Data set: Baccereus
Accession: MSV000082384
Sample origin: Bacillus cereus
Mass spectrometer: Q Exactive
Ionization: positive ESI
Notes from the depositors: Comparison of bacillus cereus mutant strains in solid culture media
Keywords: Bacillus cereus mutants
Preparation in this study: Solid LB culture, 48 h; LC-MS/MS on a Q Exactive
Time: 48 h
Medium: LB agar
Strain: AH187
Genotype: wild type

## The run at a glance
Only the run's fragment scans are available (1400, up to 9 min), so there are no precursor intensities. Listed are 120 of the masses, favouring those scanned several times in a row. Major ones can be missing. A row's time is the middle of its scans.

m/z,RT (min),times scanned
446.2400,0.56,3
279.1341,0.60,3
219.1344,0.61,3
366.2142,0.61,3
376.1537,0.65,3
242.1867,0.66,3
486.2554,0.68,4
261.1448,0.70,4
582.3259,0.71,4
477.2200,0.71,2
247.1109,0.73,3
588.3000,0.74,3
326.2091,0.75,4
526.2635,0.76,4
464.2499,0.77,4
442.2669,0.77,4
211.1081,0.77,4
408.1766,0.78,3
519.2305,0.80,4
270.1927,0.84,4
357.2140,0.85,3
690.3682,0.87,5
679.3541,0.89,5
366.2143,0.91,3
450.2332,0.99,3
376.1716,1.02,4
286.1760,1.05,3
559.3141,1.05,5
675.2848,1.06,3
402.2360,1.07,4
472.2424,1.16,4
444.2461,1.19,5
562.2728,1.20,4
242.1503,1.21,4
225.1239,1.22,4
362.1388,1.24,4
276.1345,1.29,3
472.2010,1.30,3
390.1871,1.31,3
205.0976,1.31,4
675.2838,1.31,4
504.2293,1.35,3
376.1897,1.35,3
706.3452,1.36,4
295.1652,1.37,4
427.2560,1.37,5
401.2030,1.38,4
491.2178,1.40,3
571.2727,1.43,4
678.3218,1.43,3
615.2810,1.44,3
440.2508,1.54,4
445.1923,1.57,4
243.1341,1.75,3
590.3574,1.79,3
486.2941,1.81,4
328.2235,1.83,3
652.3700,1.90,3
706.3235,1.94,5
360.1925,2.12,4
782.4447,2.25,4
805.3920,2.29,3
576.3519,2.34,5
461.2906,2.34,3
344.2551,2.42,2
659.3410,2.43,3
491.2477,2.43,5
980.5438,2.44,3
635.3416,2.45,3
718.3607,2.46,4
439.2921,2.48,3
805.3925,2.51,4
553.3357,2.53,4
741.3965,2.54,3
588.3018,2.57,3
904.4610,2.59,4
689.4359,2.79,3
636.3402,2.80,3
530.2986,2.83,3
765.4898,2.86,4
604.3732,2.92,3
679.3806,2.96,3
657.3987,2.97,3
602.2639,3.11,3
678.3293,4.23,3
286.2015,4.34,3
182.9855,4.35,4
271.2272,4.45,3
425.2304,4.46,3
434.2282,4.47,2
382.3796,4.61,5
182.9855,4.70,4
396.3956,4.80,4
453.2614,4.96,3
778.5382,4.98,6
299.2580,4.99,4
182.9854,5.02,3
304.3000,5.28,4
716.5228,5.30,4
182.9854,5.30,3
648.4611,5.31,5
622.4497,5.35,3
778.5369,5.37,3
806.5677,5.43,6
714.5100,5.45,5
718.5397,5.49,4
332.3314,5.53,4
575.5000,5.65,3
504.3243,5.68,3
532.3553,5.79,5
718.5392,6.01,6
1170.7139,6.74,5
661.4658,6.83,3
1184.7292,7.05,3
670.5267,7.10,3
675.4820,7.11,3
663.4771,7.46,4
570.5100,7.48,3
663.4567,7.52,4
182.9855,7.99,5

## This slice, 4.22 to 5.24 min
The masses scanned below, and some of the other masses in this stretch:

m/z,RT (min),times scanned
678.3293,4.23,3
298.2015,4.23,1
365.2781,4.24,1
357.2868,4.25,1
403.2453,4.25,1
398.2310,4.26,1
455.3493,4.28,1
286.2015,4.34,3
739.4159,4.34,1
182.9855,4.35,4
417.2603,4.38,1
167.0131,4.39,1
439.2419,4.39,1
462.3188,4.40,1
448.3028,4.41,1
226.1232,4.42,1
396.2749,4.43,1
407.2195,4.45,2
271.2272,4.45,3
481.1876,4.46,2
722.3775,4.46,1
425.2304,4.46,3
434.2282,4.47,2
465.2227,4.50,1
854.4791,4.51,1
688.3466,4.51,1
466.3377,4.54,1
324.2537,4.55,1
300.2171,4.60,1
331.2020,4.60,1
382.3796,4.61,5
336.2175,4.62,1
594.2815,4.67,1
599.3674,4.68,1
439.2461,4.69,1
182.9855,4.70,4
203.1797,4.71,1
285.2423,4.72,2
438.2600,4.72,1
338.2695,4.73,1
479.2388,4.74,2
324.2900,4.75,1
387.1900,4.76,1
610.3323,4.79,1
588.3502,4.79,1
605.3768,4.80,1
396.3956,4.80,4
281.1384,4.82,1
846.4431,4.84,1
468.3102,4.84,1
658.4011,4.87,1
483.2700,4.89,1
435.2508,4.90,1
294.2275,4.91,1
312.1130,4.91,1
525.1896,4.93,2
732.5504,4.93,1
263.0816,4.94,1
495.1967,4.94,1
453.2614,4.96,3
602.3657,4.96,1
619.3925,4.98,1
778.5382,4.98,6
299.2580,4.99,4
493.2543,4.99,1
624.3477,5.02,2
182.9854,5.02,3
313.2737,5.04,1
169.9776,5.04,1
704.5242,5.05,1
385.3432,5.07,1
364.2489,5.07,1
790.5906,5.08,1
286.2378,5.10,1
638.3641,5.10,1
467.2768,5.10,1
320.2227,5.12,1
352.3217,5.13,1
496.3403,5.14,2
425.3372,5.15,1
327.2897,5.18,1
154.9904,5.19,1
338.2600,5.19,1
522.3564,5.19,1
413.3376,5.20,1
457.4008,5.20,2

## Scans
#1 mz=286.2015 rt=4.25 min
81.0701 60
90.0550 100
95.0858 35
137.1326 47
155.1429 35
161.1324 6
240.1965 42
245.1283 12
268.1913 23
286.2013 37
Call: The ion is C15H28NO4+. Class: Carboxylic acids and derivatives.
Fragment ions: 81.0701 C6H9+ | 90.0550 C3H8NO2+ | 95.0858 C7H11+ | 137.1326 C10H17+ | 155.1429 C10H19O+ | 161.1324 C12H17+ | 240.1965 C14H26NO2+ | 268.1913 C15H26NO3+ | 286.2013 precursor

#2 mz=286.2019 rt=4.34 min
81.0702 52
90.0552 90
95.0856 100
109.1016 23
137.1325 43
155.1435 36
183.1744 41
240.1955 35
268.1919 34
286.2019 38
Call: The ion is C15H28NO4+.
Fragment ions: 81.0702 C6H9+ | 90.0552 C3H8NO2+ | 95.0856 C7H11+ | 109.1016 C8H13+ | 137.1325 C10H17+ | 155.1435 C10H19O+ | 183.1744 C12H23O+ | 240.1955 C14H26NO2+ | 268.1919 C15H26NO3+ | 286.2019 precursor

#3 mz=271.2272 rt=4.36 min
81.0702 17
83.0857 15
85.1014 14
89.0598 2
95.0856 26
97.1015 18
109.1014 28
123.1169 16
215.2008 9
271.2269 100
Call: The ion is C16H31O3+.
Fragment ions: 81.0702 C6H9+ | 83.0857 C6H11+ | 85.1014 C6H13+ | 95.0856 C7H11+ | 97.1015 C7H13+ | 109.1014 C8H13+ | 123.1169 C9H15+ | 215.2008 C13H27O2+ | 271.2269 precursor

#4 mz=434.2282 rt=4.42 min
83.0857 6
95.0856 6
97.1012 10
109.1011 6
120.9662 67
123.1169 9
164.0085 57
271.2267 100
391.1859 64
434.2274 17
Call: [M+Na]+ of LPE 13:0, C18H38NO7P.
Fragment ions: 83.0857 C6H11+ | 95.0856 C7H11+ | 97.1012 C7H13+ | 109.1011 C8H13+ | 123.1169 C9H15+ | 164.0085 C2H8NNaO4P+ | 271.2267 C16H31O3+ | 391.1859 C16H33NaO7P+ | 434.2274 precursor

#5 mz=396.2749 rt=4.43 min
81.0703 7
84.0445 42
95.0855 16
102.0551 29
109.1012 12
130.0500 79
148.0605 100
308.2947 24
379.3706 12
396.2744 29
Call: C22H38NO5+; most likely C22H37NO5 as [M+H]+. No structure assigned. Class: Carboxylic acids and derivatives.
Fragment ions: 81.0703 C6H9+ | 84.0445 C4H6NO+ | 95.0855 C7H11+ | 102.0551 C4H8NO2+ | 109.1012 C8H13+ | 130.0500 C5H8NO3+ | 148.0605 C5H10NO4+ | 308.2947 C20H38NO+ | 396.2744 precursor

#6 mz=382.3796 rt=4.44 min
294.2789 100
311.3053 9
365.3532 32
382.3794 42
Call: C23H48N3O+; most likely C23H47N3O as [M+H]+. No structure assigned.
Fragment ions: 294.2789 C19H36NO+ | 311.3053 C19H39N2O+ | 365.3532 C23H45N2O+ | 382.3794 precursor

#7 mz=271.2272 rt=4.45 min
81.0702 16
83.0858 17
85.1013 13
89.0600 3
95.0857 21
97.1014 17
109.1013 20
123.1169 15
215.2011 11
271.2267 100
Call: The ion is C16H31O3+.
Fragment ions: 81.0702 C6H9+ | 83.0858 C6H11+ | 85.1013 C6H13+ | 95.0857 C7H11+ | 97.1014 C7H13+ | 109.1013 C8H13+ | 123.1169 C9H15+ | 215.2011 C13H27O2+ | 271.2267 precursor

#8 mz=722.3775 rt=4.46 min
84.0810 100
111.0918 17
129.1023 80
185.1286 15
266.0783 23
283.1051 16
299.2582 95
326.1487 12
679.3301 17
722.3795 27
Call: Small ions: 129.1023 C6H13N2O+, 111.0918 C6H11N2+, 84.0810 C5H10N+. Commonly read as 84.0810 (lysine or pipecolate immonium), though other structures fit.

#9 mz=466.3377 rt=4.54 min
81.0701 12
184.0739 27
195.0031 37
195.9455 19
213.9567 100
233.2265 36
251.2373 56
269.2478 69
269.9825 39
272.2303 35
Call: Small ions: 81.0701 C6H9+.

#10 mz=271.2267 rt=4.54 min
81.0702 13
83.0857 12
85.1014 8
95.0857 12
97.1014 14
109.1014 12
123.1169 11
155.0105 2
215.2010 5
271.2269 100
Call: Tentatively the lipid MG 13:0 (C16H32O4, [M+H-H2O]+).
Fragment ions: 81.0702 C6H9+ | 83.0857 C6H11+ | 85.1014 C6H13+ | 95.0857 C7H11+ | 97.1014 C7H13+ | 109.1014 C8H13+ | 123.1169 C9H15+ | 215.2010 C13H27O2+ | 271.2269 precursor

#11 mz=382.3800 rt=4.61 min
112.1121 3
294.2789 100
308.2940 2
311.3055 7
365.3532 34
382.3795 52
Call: C23H48N3O+; most likely C23H47N3O as [M+H]+. No structure assigned.
Fragment ions: 294.2789 C19H36NO+ | 311.3055 C19H39N2O+ | 365.3532 C23H45N2O+ | 382.3795 precursor

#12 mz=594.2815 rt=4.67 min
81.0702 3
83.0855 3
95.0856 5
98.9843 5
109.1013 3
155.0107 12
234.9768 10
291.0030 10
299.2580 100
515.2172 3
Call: Small ions: 95.0856 C7H11+. Formula candidates: C28H46NNaO9P+, score 0.30; C23H50NO12P2+, score 0.20.

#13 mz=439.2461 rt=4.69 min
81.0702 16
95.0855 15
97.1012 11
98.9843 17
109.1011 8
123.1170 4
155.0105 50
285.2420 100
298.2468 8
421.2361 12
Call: The ion is C20H40O8P+. Class: Glycerophospholipids.
Fragment ions: 81.0702 C6H9+ | 95.0855 C7H11+ | 97.1012 C7H13+ | 98.9843 H4O4P+ | 109.1011 C8H13+ | 123.1170 C9H15+ | 155.0105 C3H8O5P+ | 285.2420 C17H33O3+ | 421.2361 C20H38O7P+

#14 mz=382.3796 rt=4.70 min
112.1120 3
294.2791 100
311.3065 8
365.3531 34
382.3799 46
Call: C23H48N3O+; most likely C23H47N3O as [M+H]+. No structure assigned.
Fragment ions: 294.2791 C19H36NO+ | 311.3065 C19H39N2O+ | 365.3531 C23H45N2O+ | 382.3799 precursor

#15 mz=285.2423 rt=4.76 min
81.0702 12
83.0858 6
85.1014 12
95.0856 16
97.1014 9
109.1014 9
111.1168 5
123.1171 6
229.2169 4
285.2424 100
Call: The ion is C17H33O3+.
Fragment ions: 81.0702 C6H9+ | 83.0858 C6H11+ | 85.1014 C6H13+ | 95.0856 C7H11+ | 97.1014 C7H13+ | 109.1014 C8H13+ | 111.1168 C8H15+ | 123.1171 C9H15+ | 229.2169 C14H29O2+ | 285.2424 precursor

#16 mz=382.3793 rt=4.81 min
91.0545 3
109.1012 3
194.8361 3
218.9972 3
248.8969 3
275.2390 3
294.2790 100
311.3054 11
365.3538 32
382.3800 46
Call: C23H48N3O+; most likely C23H47N3O as [M+H]+. No structure assigned. Class: Carboximidic acids and derivatives.
Fragment ions: 294.2790 C19H36NO+ | 311.3054 C19H39N2O+ | 365.3538 C23H45N2O+ | 382.3800 precursor

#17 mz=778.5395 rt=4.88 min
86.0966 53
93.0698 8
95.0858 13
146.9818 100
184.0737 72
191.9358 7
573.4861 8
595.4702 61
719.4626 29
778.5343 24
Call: C42H78NNaO8P+; most likely C42H78NO8P as [M+Na]+. No structure assigned. Class: Glycerophospholipids.
Fragment ions: 86.0966 C5H12N+ | 93.0698 C7H9+ | 95.0858 C7H11+ | 146.9818 C2H5NaO4P+ | 719.4626 C39H69NaO8P+ | 778.5343 precursor

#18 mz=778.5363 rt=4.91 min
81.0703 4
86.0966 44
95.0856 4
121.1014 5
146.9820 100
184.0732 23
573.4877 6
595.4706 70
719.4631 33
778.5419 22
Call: C42H78NNaO8P+; most likely C42H78NO8P as [M+Na]+. No structure assigned.
Fragment ions: 81.0703 C6H9+ | 86.0966 C5H12N+ | 95.0856 C7H11+ | 121.1014 C9H13+ | 146.9820 C2H5NaO4P+ | 719.4631 C39H69NaO8P+ | 778.5419 precursor

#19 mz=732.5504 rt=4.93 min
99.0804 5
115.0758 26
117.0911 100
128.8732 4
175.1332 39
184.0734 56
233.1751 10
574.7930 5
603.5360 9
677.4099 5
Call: Small ions: 117.0911 C6H13O2+, 115.0758 C6H11O2+.

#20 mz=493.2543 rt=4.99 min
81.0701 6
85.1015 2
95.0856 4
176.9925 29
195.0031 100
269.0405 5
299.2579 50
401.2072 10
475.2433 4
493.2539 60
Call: [M+Na]+ of LPG 15:0, C21H43O9P.
Fragment ions: 81.0701 C6H9+ | 95.0856 C7H11+ | 176.9925 C3H7NaO5P+ | 195.0031 C3H9NaO6P+ | 269.0405 C6H15NaO8P+ | 299.2579 C18H35O3+ | 401.2072 C18H35NaO6P+ | 475.2433 C21H41NaO8P+ | 493.2539 precursor

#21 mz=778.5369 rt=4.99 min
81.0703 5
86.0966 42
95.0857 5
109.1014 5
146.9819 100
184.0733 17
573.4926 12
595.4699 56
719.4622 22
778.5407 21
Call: C42H78NNaO8P+; most likely C42H78NO8P as [M+Na]+. No structure assigned.
Fragment ions: 81.0703 C6H9+ | 86.0966 C5H12N+ | 95.0857 C7H11+ | 109.1014 C8H13+ | 146.9819 C2H5NaO4P+ | 573.4926 C40H63NO+• | 719.4622 C39H69NaO8P+ | 778.5407 precursor

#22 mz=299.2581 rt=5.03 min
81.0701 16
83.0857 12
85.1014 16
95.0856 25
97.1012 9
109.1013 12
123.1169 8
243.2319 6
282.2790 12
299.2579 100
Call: Tentatively the lipid MG 15:0 (C18H36O4, [M+H-H2O]+).
Fragment ions: 81.0701 C6H9+ | 83.0857 C6H11+ | 85.1014 C6H13+ | 95.0856 C7H11+ | 97.1012 C7H13+ | 109.1013 C8H13+ | 123.1169 C9H15+ | 243.2319 C15H31O2+ | 299.2579 precursor

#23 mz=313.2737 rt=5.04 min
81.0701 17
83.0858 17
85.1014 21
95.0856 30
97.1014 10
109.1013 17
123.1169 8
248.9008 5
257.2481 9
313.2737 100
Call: The ion is C19H37O3+.
Fragment ions: 81.0701 C6H9+ | 83.0858 C6H11+ | 85.1014 C6H13+ | 95.0856 C7H11+ | 97.1014 C7H13+ | 109.1013 C8H13+ | 123.1169 C9H15+ | 257.2481 C16H33O2+ | 313.2737 precursor

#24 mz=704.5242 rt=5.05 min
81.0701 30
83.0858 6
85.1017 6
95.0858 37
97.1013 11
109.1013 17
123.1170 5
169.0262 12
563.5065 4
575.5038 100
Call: [M+NH4]+ of C38H71O8P; a weak lead is CCCCCC=CCC=CCCCCCCCC(=O)OC(COC(=O)CCCCCCCCCCCCCCC)COP(=O)(O)OC or something close to it.
Fragment ions: 81.0701 C6H9+ | 83.0858 C6H11+ | 85.1017 C6H13+ | 95.0858 C7H11+ | 97.1013 C7H13+ | 109.1013 C8H13+ | 123.1170 C9H15+ | 169.0262 C4H10O5P+ | 575.5038 C37H67O4+

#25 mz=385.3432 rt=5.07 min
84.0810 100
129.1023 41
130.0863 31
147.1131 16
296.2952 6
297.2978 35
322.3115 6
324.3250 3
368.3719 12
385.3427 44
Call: Likely Lys-C16:0, CCCCCCCCCCCCCCCC(=O)NC(CCCCN)C(=O)O or a close isomer (C22H44N2O3, [M+H]+).
Fragment ions: 84.0810 C5H10N+ | 129.1023 C6H13N2O+ | 130.0863 C6H12NO2+ | 147.1131 C6H15N2O2+ | 296.2952 C19H38NO+ | 322.3115 C21H40NO+ | 385.3427 precursor

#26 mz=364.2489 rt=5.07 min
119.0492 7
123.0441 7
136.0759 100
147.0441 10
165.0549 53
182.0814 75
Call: Level 2: N-Dodecanoyl-L-Tyrosine | C21H33NO4 | [M+H]+ | CCCCCCCCCCCC(=O)NC(Cc1ccc(O)cc1)C(=O)O Chain, branch and double-bond positions are not determined.
Fragment ions: 119.0492 C8H7O+ | 123.0441 C7H7O2+ | 136.0759 C8H10NO+ | 147.0441 C9H7O2+ | 165.0549 C9H9O3+ | 182.0814 C9H12NO3+

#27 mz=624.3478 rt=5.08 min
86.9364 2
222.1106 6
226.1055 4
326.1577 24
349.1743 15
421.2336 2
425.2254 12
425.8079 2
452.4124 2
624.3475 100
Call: C29H51N3NaO10+; most likely C29H51N3O10 as [M+Na]+. No structure assigned. A better scan would help confirm this.
Fragment ions: 222.1106 C10H17NNaO3+ | 226.1055 C9H17NNaO4+ | 326.1577 C14H25NNaO6+ | 349.1743 C16H26N2NaO5+ | 421.2336 C22H33N2O6+ | 425.2254 C19H34N2NaO7+ | 624.3475 precursor

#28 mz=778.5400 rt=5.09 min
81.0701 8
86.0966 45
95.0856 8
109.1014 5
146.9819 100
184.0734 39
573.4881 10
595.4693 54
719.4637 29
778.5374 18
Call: C42H78NNaO8P+; most likely C42H78NO8P as [M+Na]+. No structure assigned. Class: Glycerophospholipids.
Fragment ions: 81.0701 C6H9+ | 86.0966 C5H12N+ | 95.0856 C7H11+ | 109.1014 C8H13+ | 146.9819 C2H5NaO4P+ | 719.4637 C39H69NaO8P+ | 778.5374 precursor

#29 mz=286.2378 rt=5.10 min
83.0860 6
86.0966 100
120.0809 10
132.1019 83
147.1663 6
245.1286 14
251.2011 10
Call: [M+H]+ of C16H31NO3; a weak lead is 2-(decanoylamino)hexanoic acid, CCCCCCCCCC(=O)NC(CCCC)C(=O)O or something close to it.
Fragment ions: 83.0860 C6H11+ | 86.0966 C5H12N+ | 120.0809 C8H10N+ | 132.1019 C6H14NO2+ | 251.2011 C16H27O2+

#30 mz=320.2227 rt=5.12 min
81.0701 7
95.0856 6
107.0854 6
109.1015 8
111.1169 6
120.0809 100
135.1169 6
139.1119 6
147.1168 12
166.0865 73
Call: Phe-C10:0, C19H29NO3, [M+H]+, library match (level 2). SMILES CCCCCCCCCC(=O)NC(Cc1ccccc1)C(=O)O.
Fragment ions: 81.0701 C6H9+ | 95.0856 C7H11+ | 107.0854 C8H11+ | 109.1015 C8H13+ | 111.1169 C8H15+ | 120.0809 C8H10N+ phenylalanine immonium | 135.1169 C10H15+ | 139.1119 C9H15O+ | 147.1168 C11H15+ | 166.0865 C9H12NO2+ (piece *NC(Cc1ccccc1)C(=O)O)

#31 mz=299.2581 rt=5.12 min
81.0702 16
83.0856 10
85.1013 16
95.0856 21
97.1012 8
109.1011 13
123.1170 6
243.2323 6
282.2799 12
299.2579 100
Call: Tentatively the lipid MG 15:0 (C18H36O4, [M+H-H2O]+).
Fragment ions: 81.0702 C6H9+ | 83.0856 C6H11+ | 85.1013 C6H13+ | 95.0856 C7H11+ | 97.1012 C7H13+ | 109.1011 C8H13+ | 123.1170 C9H15+ | 243.2323 C15H31O2+ | 299.2579 precursor

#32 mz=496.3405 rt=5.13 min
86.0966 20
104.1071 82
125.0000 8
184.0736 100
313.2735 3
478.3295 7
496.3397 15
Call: LPC 16:0, C24H50NO7P, [M+H]+; lysophosphatidylcholine by its class-specific fragments.
Fragment ions: 86.0966 C5H12N+ | 104.1071 C5H14NO+ | 125.0000 C2H6O4P+ | 184.0736 C5H15NO4P+ | 478.3295 C24H49NO6P+ | 496.3397 precursor

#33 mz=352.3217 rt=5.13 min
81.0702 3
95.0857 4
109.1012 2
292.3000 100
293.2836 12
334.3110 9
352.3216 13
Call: The ion is C22H42NO2+.
Fragment ions: 292.3000 C20H38N+ | 293.2836 C20H37O+ | 334.3110 C22H40NO+ | 352.3216 precursor

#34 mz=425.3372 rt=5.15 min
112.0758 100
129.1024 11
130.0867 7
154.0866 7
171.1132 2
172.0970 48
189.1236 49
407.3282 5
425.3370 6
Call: C24H45N2O4+; most likely C24H44N2O4 as [M+H]+. No structure assigned.
Fragment ions: 112.0758 C6H10NO+ | 129.1024 C6H13N2O+ | 130.0867 C6H12NO2+ | 154.0866 C8H12NO2+ | 172.0970 C8H14NO3+ | 189.1236 C8H17N2O3+ | 407.3282 C24H43N2O3+ | 425.3370 precursor

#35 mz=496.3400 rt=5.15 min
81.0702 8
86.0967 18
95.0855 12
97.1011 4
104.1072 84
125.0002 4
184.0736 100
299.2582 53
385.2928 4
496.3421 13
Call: lysophosphatidylcholine; LPC 16:0; C24H50NO7P; [M+H]+.
Fragment ions: 81.0702 C6H9+ | 86.0967 C5H12N+ | 95.0855 C7H11+ | 104.1072 C5H14NO+ | 125.0002 C2H6O4P+ | 184.0736 C5H15NO4P+ | 299.2582 C18H35O3+ | 496.3421 precursor

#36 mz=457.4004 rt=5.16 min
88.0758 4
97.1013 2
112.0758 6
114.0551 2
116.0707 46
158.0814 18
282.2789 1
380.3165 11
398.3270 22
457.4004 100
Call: The ion is C26H53N2O4+.
Fragment ions: 88.0758 C4H10NO+ | 112.0758 C6H10NO+ | 116.0707 C5H10NO2+ | 158.0814 C7H12NO3+ | 380.3165 C23H42NO3+ | 398.3270 C23H44NO4+ | 457.4004 precursor

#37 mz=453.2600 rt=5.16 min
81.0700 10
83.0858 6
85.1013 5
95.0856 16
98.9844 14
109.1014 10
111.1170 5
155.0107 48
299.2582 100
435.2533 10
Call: Ion formula probably C21H42O8P+.
Fragment ions: 81.0700 C6H9+ | 83.0858 C6H11+ | 85.1013 C6H13+ | 95.0856 C7H11+ | 98.9844 H4O4P+ | 109.1014 C8H13+ | 111.1170 C8H15+ | 155.0107 C3H8O5P+ | 299.2582 C18H35O3+

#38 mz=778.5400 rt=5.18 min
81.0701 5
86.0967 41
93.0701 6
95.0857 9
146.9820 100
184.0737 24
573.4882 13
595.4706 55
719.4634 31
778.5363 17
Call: C42H78NNaO8P+; most likely C42H78NO8P as [M+Na]+. No structure assigned. Class: Glycerophospholipids.
Fragment ions: 81.0701 C6H9+ | 86.0967 C5H12N+ | 93.0701 C7H9+ | 95.0857 C7H11+ | 146.9820 C2H5NaO4P+ | 719.4634 C39H69NaO8P+ | 778.5363 precursor

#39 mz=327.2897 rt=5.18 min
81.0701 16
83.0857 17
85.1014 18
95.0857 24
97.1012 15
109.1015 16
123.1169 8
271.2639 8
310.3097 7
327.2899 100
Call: Tentatively the lipid MG 17:0 (C20H40O4, [M+H-H2O]+).
Fragment ions: 81.0701 C6H9+ | 83.0857 C6H11+ | 85.1014 C6H13+ | 95.0857 C7H11+ | 97.1012 C7H13+ | 109.1015 C8H13+ | 123.1169 C9H15+ | 271.2639 C17H35O2+ | 327.2899 precursor

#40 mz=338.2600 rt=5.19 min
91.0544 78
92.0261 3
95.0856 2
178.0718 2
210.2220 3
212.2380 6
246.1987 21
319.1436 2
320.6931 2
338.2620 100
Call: The ion is C21H37ClN+.
Fragment ions: 91.0544 C7H7+ | 92.0261 C3H7ClN+ | 212.2380 C14H30N+ | 246.1987 C14H29ClN+ | 338.2620 precursor

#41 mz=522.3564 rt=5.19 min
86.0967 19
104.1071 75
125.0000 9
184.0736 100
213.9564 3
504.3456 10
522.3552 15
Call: Level 3: LPC 18:1 | C26H52NO7P | [M+H]+.
Fragment ions: 86.0967 C5H12N+ | 104.1071 C5H14NO+ | 125.0000 C2H6O4P+ | 184.0736 C5H15NO4P+ | 504.3456 C26H51NO6P+ | 522.3552 precursor

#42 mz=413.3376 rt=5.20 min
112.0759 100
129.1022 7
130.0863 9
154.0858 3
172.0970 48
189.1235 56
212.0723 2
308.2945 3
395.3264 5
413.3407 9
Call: C23H45N2O4+; most likely C23H44N2O4 as [M+H]+. No structure assigned.
Fragment ions: 112.0759 C6H10NO+ | 129.1022 C6H13N2O+ | 130.0863 C6H12NO2+ | 172.0970 C8H14NO3+ | 189.1235 C8H17N2O3+ | 395.3264 C23H43N2O3+ | 413.3407 precursor
Chance of each structure for C23H44N2O4 [M+H]+: CCCCCCCCCCCCCCC(=O)NCCCCC(NC(C)=O)C(=O)O (in silico) 13% | other 87%

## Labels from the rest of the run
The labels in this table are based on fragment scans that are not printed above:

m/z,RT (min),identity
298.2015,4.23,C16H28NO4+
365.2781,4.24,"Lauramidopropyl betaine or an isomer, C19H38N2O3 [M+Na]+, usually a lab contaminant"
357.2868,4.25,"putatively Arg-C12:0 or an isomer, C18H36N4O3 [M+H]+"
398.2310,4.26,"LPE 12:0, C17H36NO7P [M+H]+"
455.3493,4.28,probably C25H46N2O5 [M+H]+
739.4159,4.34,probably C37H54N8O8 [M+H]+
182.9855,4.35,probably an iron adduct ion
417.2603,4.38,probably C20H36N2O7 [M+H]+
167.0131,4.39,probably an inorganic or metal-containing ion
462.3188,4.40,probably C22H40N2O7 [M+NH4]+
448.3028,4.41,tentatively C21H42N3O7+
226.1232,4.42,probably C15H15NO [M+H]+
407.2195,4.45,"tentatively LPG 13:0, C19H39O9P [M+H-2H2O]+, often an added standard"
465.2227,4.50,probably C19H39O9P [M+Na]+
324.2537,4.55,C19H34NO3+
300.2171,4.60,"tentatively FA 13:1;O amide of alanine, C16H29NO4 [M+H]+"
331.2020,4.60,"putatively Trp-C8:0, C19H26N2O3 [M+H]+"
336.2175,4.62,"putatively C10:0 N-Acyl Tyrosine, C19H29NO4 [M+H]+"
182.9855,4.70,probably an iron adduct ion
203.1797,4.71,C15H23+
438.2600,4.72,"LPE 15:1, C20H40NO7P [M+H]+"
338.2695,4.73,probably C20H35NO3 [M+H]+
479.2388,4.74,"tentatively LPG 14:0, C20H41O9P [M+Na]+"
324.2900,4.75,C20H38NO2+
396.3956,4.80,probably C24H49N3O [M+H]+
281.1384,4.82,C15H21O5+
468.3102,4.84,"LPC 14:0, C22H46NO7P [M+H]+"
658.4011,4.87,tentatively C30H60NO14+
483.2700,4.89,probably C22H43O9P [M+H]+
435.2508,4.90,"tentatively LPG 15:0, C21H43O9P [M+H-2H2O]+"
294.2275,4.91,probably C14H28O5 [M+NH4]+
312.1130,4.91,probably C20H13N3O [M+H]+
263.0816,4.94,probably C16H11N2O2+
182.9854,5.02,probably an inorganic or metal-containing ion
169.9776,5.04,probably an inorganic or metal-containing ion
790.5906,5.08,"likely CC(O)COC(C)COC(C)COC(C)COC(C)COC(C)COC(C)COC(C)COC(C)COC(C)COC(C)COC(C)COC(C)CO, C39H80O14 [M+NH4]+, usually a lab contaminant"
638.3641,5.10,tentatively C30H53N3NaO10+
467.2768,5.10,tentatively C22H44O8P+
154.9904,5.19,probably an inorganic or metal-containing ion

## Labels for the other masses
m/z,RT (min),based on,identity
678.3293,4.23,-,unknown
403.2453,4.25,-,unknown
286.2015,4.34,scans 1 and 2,C15H28NO4+
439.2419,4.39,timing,probably [M+Na]+ of the molecule that gives 417.2603 (C20H36N2O7)
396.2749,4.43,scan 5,probably C22H37NO5 [M+H]+
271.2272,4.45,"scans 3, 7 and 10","tentatively MG 13:0, C16H32O4 [M+H-H2O]+, often an added standard"
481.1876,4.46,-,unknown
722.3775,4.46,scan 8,unknown
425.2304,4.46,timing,"probably [M+H-H2O]+ of the molecule that gives 407.2195 (tentatively LPG 13:0), often an added standard"
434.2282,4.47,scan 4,"LPE 13:0, C18H38NO7P [M+Na]+"
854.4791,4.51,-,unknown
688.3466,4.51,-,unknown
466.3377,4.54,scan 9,unknown
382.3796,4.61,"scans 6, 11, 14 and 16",probably C23H47N3O [M+H]+
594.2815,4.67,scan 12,unknown
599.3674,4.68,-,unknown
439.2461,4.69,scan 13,C20H40O8P+
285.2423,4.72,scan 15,C17H33O3+
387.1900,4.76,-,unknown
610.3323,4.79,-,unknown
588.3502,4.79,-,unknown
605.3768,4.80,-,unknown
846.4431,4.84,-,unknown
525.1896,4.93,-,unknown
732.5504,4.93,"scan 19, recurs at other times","unknown (perhaps background, or a peak's tail)"
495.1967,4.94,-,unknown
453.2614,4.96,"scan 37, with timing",probably [M+H-H2O]+ of the molecule that gives 435.2508 (tentatively LPG 15:0)
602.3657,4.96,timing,probably [M+H]+ of the molecule that gives 624.3477 (C29H51N3O10)
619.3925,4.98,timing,probably [M+NH4]+ of the molecule that gives 624.3477 (C29H51N3O10)
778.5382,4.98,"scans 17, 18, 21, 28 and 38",probably C42H78NO8P [M+Na]+
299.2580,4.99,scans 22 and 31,"tentatively MG 15:0, C18H36O4 [M+H-H2O]+"
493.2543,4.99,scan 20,"LPG 15:0, C21H43O9P [M+Na]+"
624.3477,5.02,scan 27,probably C29H51N3O10 [M+Na]+
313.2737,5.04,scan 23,C19H37O3+
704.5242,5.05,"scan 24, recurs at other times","tentatively CCCCCC=CCC=CCCCCCCCC(=O)OC(COC(=O)CCCCCCCCCCCCCCC)COP(=O)(O)OC or an isomer, C38H71O8P [M+NH4]+ (perhaps background, or a peak's tail)"
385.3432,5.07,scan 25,"likely Lys-C16:0 or an isomer, C22H44N2O3 [M+H]+"
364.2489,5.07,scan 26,"putatively N-Dodecanoyl-L-Tyrosine or an isomer, C21H33NO4 [M+H]+"
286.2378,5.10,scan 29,"tentatively 2-(decanoylamino)hexanoic acid or an isomer, C16H31NO3 [M+H]+"
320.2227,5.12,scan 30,"putatively Phe-C10:0, C19H29NO3 [M+H]+"
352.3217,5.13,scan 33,C22H42NO2+
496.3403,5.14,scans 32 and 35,"LPC 16:0, C24H50NO7P [M+H]+"
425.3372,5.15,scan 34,probably C24H44N2O4 [M+H]+
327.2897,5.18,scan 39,"tentatively MG 17:0, C20H40O4 [M+H-H2O]+"
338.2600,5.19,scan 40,C21H37ClN+
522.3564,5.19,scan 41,"LPC 18:1, C26H52NO7P [M+H]+"
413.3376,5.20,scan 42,probably C23H44N2O4 [M+H]+
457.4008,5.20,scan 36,C26H53N2O4+

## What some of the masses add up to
- At 4.38 min, 2 masses probably come from one molecule, C20H36N2O7: 417.2603 [M+H]+ and 439.2419 [M+Na]+.
- At 4.45 min, 2 masses probably come from one molecule, tentatively LPG 13:0 (C19H39O9P), often an added standard: 407.2195 [M+H-2H2O]+ and 425.2304 [M+H-H2O]+.
- At 4.90 min, 2 masses probably come from one molecule, tentatively LPG 15:0 (C21H43O9P): 435.2508 [M+H-2H2O]+ and 453.2614 [M+H-H2O]+.
- At 5.02 min, 3 masses probably come from one molecule, C29H51N3O10: 624.3477 [M+Na]+, 602.3657 [M+H]+ and 619.3925 [M+NH4]+.